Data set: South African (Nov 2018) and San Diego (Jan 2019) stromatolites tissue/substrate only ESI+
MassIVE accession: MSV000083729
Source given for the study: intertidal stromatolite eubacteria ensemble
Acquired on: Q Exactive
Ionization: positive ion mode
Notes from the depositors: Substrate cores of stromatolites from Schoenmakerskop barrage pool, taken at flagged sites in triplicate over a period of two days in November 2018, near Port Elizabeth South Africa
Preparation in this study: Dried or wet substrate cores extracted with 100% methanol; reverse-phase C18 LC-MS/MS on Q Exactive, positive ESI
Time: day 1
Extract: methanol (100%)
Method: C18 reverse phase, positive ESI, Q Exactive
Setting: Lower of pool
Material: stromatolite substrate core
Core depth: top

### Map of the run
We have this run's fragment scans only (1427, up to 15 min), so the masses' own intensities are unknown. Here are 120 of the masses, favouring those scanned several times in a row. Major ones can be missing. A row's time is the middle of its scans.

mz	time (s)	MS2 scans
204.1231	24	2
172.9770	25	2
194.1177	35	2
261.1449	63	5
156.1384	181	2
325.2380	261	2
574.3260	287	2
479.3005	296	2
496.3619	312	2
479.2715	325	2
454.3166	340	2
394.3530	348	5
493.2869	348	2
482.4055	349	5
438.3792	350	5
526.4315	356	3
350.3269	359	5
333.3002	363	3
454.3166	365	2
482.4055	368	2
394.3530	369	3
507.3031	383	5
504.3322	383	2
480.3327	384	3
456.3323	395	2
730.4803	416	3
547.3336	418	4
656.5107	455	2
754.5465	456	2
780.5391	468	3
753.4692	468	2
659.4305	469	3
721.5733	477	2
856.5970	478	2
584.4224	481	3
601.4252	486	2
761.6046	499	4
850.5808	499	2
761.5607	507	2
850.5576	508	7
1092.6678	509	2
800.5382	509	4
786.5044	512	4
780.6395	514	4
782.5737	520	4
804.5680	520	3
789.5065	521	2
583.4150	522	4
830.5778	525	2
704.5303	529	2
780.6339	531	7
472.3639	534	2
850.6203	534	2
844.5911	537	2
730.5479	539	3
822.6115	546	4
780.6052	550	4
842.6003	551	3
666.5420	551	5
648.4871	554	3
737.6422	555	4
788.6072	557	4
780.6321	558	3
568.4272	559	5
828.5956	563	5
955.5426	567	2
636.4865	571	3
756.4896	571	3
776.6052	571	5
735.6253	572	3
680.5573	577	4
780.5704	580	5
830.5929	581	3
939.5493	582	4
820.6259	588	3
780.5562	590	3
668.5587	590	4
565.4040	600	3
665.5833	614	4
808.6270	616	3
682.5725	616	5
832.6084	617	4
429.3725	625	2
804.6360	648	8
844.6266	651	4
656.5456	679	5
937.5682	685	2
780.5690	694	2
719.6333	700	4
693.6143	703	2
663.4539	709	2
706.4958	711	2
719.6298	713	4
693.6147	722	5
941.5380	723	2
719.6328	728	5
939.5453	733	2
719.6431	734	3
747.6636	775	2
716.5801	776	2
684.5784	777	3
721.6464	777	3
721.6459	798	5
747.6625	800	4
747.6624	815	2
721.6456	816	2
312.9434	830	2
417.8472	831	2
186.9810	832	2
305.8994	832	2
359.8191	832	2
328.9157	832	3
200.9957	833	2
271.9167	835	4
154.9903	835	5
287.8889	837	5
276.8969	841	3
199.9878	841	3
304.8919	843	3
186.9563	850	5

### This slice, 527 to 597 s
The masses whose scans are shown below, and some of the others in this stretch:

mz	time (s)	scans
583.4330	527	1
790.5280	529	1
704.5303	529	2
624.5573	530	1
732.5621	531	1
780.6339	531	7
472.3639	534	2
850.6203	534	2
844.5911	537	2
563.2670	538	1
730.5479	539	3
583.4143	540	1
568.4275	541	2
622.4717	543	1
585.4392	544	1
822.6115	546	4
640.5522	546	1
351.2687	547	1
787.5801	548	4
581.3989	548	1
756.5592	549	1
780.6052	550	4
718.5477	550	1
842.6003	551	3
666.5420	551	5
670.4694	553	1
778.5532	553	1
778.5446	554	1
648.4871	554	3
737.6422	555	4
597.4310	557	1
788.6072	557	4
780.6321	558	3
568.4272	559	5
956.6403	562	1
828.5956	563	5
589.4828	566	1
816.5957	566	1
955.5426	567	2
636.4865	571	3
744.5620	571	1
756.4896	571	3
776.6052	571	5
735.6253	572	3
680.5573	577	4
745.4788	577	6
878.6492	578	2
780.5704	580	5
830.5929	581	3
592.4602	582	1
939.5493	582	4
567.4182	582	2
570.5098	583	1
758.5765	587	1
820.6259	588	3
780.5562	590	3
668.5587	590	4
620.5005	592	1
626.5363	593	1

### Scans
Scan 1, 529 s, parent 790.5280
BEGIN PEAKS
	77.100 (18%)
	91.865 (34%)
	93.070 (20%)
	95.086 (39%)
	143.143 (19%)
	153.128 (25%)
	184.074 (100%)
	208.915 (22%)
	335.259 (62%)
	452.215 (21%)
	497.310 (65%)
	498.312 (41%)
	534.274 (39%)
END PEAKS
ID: Ion formula probably C45H75NO8P+. What was isolated is the M+2 isotope of that ion. Confidence 0.54.

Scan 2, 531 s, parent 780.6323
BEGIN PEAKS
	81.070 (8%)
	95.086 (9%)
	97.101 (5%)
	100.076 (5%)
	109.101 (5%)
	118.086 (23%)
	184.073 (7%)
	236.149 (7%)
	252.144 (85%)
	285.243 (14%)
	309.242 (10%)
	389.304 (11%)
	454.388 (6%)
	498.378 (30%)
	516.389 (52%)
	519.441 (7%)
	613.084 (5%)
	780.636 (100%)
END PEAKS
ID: Ion formula probably C46H86NO8+. Confidence 0.62.
Fragment ions: 81.070: C6H9+ | 95.086: C7H11+ | 97.101: C7H13+ | 100.076: C5H10NO+ | 109.101: C8H13+ | 118.086: C5H12NO2+ | 236.149: C10H22NO5+ | 252.144: C10H22NO6+ | 285.243: C17H33O3+ | 309.242: C19H33O3+ | 389.304: C25H41O3+ | 454.388: C27H52NO4+ | 498.378: C28H52NO6+ | 516.389: C28H54NO7+ | 519.441: C33H59O4+ | 780.636: C46H86NO8+ precursor

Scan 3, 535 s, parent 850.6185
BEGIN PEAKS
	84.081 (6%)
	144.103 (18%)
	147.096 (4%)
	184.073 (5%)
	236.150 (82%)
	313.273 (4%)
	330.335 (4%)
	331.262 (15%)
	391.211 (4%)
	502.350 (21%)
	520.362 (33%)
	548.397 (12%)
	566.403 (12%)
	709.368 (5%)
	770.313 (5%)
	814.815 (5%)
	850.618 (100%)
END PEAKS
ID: Low-mass fragments fit 144.103 C7H14NO2+, 84.081 C5H10N+. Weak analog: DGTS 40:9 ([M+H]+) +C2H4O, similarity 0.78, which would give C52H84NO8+.

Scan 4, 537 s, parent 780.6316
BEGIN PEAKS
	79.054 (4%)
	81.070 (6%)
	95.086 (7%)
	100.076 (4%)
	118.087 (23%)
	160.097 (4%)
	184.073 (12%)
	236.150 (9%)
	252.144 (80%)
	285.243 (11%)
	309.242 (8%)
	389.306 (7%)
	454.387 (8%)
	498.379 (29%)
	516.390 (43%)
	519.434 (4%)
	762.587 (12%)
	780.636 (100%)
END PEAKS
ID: Ion formula probably C46H86NO8+. Confidence 0.62.
Fragment ions: 79.054: C6H7+ | 81.070: C6H9+ | 95.086: C7H11+ | 100.076: C5H10NO+ | 118.087: C5H12NO2+ | 160.097: C7H14NO3+ | 236.150: C10H22NO5+ | 252.144: C10H22NO6+ | 285.243: C17H33O3+ | 309.242: C19H33O3+ | 389.306: C25H41O3+ | 454.387: C27H52NO4+ | 498.379: C28H52NO6+ | 516.390: C28H54NO7+ | 780.636: C46H86NO8+ precursor

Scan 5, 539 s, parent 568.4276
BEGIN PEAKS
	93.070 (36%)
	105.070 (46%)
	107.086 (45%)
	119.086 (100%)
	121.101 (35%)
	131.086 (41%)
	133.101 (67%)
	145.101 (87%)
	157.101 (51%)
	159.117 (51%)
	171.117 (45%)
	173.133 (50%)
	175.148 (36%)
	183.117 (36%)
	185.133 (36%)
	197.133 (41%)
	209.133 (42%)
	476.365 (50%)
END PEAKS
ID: Low-mass fragments fit 173.133 C13H17+, 171.117 C13H15+, 159.117 C12H15+, 157.101 C12H13+, 145.101 C11H13+, 133.101 C10H13+, 131.086 C10H11+, 121.101 C9H13+, 119.086 C9H11+, 107.086 C8H11+, 105.070 C8H9+, 93.070 C7H9+. Ranked ion formulas (unconfirmed): C36H59NO2P+, score 0.14.

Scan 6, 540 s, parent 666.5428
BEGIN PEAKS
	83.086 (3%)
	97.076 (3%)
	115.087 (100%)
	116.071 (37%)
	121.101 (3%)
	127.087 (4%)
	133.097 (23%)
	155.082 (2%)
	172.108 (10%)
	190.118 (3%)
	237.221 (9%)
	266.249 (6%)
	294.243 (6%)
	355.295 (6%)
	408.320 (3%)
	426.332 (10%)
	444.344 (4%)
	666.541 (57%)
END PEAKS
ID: Ion formula probably C38H72N3O6+. Confidence 0.61.
Fragment ions: 115.087: C5H11N2O+ | 116.071: C5H10NO2+ | 133.097: C5H13N2O2+ | 172.108: C7H14N3O2+ | 237.221: C16H29O+ | 266.249: C17H32NO+ | 294.243: C18H32NO2+ | 355.295: C20H39N2O3+ | 426.332: C23H44N3O4+ | 666.541: C38H72N3O6+ precursor

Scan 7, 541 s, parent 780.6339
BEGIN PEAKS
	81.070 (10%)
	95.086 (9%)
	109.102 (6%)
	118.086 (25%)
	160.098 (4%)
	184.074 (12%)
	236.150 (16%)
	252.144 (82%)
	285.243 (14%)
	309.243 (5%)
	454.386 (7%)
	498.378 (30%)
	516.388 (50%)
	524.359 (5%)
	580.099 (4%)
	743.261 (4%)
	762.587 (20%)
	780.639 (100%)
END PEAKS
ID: Low-mass fragments fit 118.086 C5H12NO2+, 109.102 C8H13+, 95.086 C7H11+, 81.070 C6H9+.

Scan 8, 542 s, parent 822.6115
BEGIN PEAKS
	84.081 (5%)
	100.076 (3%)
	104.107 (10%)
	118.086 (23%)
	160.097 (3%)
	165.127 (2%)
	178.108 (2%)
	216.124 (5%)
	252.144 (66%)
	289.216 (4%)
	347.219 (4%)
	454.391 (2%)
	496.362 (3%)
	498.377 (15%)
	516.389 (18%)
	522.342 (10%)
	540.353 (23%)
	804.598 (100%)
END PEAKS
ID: Losses from the precursor: H2O to 804.598. Low-mass fragments fit 118.086 C5H12NO2+, 104.107 C5H14NO+.

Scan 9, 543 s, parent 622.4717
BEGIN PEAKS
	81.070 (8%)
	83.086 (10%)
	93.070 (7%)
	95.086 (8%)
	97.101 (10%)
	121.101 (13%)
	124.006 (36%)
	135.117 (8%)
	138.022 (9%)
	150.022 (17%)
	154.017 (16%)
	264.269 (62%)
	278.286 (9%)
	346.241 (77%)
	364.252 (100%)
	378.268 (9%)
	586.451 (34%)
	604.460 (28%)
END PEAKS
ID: Ion formula probably C33H68NO7S+. This ion alone may not settle the call. Confidence 0.90.
Fragment ions: 81.070: C6H9+ | 83.086: C6H11+ | 93.070: C7H9+ | 95.086: C7H11+ | 97.101: C7H13+ | 121.101: C9H13+ | 124.006: C2H6NO3S+ | 135.117: C10H15+ | 138.022: C3H8NO3S+ | 150.022: C4H8NO3S+ | 154.017: C3H8NO4S+ | 264.269: C18H34N+ | 278.286: C19H36N+ | 346.241: C18H36NO3S+ | 364.252: C18H38NO4S+ | 378.268: C19H40NO4S+ | 586.451: C33H64NO5S+ loss of 2 H2O | 604.460: C33H66NO6S+ loss of H2O

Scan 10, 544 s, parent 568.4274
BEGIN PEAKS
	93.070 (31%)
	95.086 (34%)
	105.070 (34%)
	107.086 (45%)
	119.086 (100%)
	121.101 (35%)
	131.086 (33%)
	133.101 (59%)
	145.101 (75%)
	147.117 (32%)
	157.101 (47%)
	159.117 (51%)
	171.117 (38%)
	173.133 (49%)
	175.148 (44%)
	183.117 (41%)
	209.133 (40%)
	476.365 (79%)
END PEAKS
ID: Low-mass fragments fit 173.133 C13H17+, 171.117 C13H15+, 159.117 C12H15+, 157.101 C12H13+, 147.117 C11H15+, 145.101 C11H13+, 133.101 C10H13+, 131.086 C10H11+, 121.101 C9H13+, 119.086 C9H11+, 107.086 C8H11+, 105.070 C8H9+, 95.086 C7H11+, 93.070 C7H9+. Ranked ion formulas (unconfirmed): C36H59NO2P+, score 0.13.

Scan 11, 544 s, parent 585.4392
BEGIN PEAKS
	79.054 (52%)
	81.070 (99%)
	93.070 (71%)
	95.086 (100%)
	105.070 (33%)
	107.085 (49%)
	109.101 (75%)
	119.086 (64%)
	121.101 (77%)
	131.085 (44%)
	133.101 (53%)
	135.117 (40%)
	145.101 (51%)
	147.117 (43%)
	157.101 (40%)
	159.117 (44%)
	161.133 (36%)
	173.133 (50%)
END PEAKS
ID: Low-mass fragments fit 173.133 C13H17+, 161.133 C12H17+, 159.117 C12H15+, 157.101 C12H13+, 147.117 C11H15+, 145.101 C11H13+, 135.117 C10H15+, 133.101 C10H13+, 131.085 C10H11+, 121.101 C9H13+, 119.086 C9H11+, 109.101 C8H13+, 107.085 C8H11+, 105.070 C8H9+, 95.086 C7H11+, 93.070 C7H9+, 81.070 C6H9+, 79.054 C6H7+. Ranked ion formulas (unconfirmed): C33H61O8+, score 0.21.

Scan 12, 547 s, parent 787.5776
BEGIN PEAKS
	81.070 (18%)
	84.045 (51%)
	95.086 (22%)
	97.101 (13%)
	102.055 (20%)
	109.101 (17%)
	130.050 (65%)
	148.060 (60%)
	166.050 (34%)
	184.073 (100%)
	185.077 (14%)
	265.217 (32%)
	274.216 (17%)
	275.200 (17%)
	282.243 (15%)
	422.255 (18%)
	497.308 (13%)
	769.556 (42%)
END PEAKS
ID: Low-mass fragments fit 130.050 C5H8NO3+, 109.101 C8H13+, 102.055 C4H8NO2+, 97.101 C7H13+, 95.086 C7H11+, 84.045 C4H6NO+, 81.070 C6H9+. Commonly read as 84.045 (glutamate or glutamine fragment), though other structures fit.

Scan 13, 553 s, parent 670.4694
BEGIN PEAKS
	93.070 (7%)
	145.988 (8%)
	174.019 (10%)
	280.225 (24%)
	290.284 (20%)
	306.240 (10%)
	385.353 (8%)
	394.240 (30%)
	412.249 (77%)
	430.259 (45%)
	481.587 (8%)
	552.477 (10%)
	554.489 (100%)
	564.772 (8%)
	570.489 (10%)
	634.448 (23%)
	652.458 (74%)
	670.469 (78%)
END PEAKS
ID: Likely formula C35H69NO7S ([M+Na]+, ion C35H69NNaO7S+). This ion alone may not settle the call. Confidence 0.75.
Fragment ions: 93.070: C7H9+ | 145.988: C2H5NNaO3S+ | 280.225: C15H31NNaO2+ | 290.284: C20H36N+ | 306.240: C17H33NNaO2+ | 394.240: C20H37NNaO3S+ | 412.249: C20H39NNaO4S+ | 430.259: C20H41NNaO5S+ | 552.477: C32H67NNaO2S+ | 652.458: C35H67NNaO6S+ loss of H2O | 670.469: C35H69NNaO7S+ precursor

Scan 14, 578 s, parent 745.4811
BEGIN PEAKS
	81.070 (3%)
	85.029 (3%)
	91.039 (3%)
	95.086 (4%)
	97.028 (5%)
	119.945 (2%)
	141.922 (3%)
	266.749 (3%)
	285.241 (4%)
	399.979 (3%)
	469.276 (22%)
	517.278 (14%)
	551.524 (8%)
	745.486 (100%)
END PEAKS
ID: Low-mass fragments fit 97.028 C5H5O2+, 95.086 C7H11+, 91.039 C3H7O3+, 85.029 C4H5O2+, 81.070 C6H9+.

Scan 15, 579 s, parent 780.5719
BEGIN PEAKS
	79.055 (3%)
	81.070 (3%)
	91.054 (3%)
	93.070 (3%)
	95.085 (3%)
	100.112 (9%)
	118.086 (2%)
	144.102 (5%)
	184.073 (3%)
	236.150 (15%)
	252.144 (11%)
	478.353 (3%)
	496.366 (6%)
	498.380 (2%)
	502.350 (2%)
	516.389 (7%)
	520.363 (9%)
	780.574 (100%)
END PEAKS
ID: Low-mass fragments fit 118.086 C5H12NO2+, 100.112 C6H14N+, 95.085 C7H11+, 93.070 C7H9+, 91.054 C7H7+, 81.070 C6H9+, 79.055 C6H7+. Commonly read as 91.054 (benzyl or tropylium), though other structures fit.

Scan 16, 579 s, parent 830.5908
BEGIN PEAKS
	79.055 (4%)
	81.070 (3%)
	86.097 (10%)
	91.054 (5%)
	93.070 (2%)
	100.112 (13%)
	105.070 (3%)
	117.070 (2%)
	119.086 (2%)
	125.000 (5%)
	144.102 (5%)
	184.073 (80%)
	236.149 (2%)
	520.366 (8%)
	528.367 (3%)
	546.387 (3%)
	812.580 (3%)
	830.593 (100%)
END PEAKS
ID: Low-mass fragments fit 144.102 C7H14NO2+, 100.112 C6H14N+, 91.054 C7H7+, 86.097 C5H12N+.

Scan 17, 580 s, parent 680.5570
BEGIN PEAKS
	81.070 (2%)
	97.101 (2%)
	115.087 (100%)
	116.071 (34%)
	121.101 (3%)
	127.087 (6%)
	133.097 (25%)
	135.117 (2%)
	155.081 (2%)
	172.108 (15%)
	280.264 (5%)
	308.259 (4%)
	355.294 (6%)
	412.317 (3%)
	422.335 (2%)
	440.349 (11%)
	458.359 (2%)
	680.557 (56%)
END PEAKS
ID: Ion formula probably C39H74N3O6+. Confidence 0.58.
Fragment ions: 115.087: C5H11N2O+ | 116.071: C5H10NO2+ | 127.087: C6H11N2O+ | 133.097: C5H13N2O2+ | 172.108: C7H14N3O2+ | 280.264: C18H34NO+ | 308.259: C19H34NO2+ | 355.294: C20H39N2O3+ | 440.349: C24H46N3O4+ | 680.557: C39H74N3O6+ precursor

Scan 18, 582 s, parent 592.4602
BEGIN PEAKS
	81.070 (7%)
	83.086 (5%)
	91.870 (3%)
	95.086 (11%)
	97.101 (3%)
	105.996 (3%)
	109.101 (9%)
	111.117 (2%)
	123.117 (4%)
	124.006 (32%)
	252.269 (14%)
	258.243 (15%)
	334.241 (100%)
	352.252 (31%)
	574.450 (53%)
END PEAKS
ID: Tentatively CC(C)CCCCCCCCCCCC(O)C(CS(=O)(=O)O)NC(=O)C(O)CCCCCCCCCCC(C)C or a related isomer (C32H65NO6S, [M+H]+). Confidence 0.51. Class: Fatty Acyls.
Ranked candidates for C32H65NO6S [M+H]+: CC(C)CCCCCCCCCCCC(O)C(CS(=O)(=O)O)NC(=O)C(O)CCCCCCCCCCC(C)C (0.35) | CCCCCCCCCCCCCCC(O)C(CS(=O)(=O)O)NC(=O)C(O)CCCCCCCCCCCCC (0.12) | something else (0.53)
Fragment ions: 81.070: C6H9+ | 83.086: C6H11+ | 95.086: C7H11+ | 109.101: C8H13+ | 124.006: C2H6NO3S+ | 252.269: C17H34N+ | 258.243: C15H32NO2+ | 334.241: C17H36NO3S+ | 352.252: C17H38NO4S+ | 574.450: C32H64NO5S+ loss of H2O

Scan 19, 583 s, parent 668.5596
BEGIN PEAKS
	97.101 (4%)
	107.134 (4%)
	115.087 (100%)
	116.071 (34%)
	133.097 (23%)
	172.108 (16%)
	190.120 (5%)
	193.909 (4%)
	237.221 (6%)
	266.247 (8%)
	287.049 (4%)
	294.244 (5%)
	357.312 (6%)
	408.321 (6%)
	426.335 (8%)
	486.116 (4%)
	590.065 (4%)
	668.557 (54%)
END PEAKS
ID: Low-mass fragments fit 133.097 C5H13N2O2+, 116.071 C5H10NO2+, 115.087 C5H11N2O+.

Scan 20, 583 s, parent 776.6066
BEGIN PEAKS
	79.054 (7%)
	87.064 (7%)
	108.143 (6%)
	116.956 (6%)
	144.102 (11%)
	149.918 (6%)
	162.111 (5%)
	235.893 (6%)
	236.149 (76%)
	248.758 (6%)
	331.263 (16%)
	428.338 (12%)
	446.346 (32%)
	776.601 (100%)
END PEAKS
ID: Low-mass fragments fit 144.102 C7H14NO2+, 79.054 C6H7+.

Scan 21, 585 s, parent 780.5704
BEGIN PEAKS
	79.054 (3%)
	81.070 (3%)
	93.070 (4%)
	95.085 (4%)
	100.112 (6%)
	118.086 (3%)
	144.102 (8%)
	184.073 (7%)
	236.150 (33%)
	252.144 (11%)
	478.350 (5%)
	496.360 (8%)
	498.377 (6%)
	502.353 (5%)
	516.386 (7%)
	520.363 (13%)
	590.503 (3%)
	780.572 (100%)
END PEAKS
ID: Low-mass fragments fit 144.102 C7H14NO2+, 118.086 C5H12NO2+, 100.112 C6H14N+, 95.085 C7H11+, 93.070 C7H9+, 81.070 C6H9+, 79.054 C6H7+.

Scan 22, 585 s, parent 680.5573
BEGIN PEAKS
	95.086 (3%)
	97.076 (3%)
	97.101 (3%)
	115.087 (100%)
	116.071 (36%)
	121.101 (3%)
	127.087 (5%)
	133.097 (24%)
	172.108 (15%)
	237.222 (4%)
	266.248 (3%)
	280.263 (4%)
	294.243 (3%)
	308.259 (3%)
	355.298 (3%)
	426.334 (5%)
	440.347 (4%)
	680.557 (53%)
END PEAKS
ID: Ion formula probably C39H74N3O6+. Confidence 0.58.
Fragment ions: 115.087: C5H11N2O+ | 116.071: C5H10NO2+ | 127.087: C6H11N2O+ | 133.097: C5H13N2O2+ | 172.108: C7H14N3O2+ | 237.222: C16H29O+ | 280.263: C18H34NO+ | 680.557: C39H74N3O6+ precursor

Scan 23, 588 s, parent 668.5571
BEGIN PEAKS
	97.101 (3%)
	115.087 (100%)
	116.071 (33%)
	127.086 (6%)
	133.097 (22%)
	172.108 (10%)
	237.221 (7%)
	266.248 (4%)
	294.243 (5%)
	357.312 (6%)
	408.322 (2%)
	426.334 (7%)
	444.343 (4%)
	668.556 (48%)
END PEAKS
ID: Low-mass fragments fit 172.108 C7H14N3O2+, 133.097 C5H13N2O2+, 116.071 C5H10NO2+, 115.087 C5H11N2O+. Ranked ion formulas (unconfirmed): C38H74N3O6+, score 0.12.

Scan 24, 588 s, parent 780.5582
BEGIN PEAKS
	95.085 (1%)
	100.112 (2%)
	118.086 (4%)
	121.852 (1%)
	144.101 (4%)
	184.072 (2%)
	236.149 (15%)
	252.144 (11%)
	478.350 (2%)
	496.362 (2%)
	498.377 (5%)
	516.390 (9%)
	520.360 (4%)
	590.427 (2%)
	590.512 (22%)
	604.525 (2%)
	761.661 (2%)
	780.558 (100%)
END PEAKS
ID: Ion formula probably C44H79NO8P+. This scan alone may not settle the call.

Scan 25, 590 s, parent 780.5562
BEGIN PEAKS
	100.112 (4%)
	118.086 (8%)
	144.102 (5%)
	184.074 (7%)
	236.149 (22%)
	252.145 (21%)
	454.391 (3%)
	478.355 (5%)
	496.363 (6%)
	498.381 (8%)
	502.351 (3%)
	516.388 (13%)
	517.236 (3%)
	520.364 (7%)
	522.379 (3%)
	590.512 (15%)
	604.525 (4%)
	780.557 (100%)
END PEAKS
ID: Ion formula probably C44H79NO8P+. This scan alone may not settle the call.

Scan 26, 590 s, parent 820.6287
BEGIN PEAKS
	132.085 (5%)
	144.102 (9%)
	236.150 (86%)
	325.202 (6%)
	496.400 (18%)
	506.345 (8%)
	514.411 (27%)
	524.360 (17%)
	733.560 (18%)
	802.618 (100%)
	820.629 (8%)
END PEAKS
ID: Losses from the precursor: H2O to 802.618. Low-mass fragments fit 144.102 C7H14NO2+.

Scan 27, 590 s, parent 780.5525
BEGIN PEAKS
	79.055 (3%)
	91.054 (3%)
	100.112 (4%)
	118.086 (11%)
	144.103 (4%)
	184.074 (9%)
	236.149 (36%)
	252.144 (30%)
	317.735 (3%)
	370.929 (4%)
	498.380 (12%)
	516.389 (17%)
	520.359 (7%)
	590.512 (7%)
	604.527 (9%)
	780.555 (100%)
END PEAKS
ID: Ion formula probably C44H79NO8P+. This scan alone may not settle the call.

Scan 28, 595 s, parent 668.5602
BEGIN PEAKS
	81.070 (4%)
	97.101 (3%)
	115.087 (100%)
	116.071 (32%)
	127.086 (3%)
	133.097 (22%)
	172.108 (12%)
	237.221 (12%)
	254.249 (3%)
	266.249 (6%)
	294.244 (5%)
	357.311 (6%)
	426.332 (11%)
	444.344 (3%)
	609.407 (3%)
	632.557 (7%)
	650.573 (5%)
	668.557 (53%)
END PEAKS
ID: Low-mass fragments fit 133.097 C5H13N2O2+, 116.071 C5H10NO2+, 115.087 C5H11N2O+.

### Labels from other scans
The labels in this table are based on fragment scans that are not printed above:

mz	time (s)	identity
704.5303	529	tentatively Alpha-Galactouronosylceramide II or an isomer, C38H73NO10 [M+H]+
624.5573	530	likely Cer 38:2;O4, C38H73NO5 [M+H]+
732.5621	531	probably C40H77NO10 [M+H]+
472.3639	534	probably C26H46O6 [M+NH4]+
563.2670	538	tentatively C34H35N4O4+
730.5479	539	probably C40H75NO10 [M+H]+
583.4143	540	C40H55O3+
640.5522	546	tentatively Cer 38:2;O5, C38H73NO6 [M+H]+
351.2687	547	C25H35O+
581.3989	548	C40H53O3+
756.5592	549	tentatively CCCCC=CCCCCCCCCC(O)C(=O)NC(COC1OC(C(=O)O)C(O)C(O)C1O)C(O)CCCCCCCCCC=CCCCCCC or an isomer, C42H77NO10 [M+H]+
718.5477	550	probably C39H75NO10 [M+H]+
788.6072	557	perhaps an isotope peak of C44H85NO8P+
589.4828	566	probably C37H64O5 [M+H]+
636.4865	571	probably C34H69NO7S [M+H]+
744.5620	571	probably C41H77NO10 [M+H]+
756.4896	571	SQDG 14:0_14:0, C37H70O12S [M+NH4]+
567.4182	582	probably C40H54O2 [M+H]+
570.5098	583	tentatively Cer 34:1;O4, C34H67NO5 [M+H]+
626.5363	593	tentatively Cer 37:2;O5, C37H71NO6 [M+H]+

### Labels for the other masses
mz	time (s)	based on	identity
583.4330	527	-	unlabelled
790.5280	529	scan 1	perhaps an isotope peak of C45H75NO8P+
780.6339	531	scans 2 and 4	tentatively C46H86NO8+
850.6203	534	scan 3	unlabelled
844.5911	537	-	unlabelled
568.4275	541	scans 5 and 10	unlabelled
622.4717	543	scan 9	tentatively C33H68NO7S+
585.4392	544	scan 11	unlabelled
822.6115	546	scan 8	unlabelled
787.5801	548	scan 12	unlabelled
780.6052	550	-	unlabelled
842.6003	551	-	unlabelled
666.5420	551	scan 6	tentatively C38H72N3O6+
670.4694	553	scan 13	probably C35H69NO7S [M+Na]+
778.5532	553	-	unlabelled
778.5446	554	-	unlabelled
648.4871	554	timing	probably [M+H]+ of the molecule that gives 670.4694 (C35H69NO7S)
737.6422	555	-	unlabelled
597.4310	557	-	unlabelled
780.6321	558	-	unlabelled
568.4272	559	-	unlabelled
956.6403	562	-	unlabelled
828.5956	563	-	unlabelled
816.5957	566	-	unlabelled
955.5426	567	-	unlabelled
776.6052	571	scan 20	unlabelled
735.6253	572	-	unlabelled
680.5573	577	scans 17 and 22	tentatively C39H74N3O6+
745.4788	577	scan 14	unlabelled
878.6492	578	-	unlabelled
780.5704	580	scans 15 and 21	unlabelled
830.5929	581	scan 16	unlabelled
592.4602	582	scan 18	tentatively CC(C)CCCCCCCCCCCC(O)C(CS(=O)(=O)O)NC(=O)C(O)CCCCCCCCCCC(C)C or an isomer, C32H65NO6S [M+H]+
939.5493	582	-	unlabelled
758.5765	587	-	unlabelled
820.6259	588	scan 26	unlabelled
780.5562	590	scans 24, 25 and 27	tentatively C44H79NO8P+
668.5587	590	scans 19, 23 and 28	unlabelled
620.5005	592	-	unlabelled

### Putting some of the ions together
- At 553 s, 2 masses probably come from one molecule, C35H69NO7S: 670.4694 [M+Na]+ and 648.4871 [M+H]+.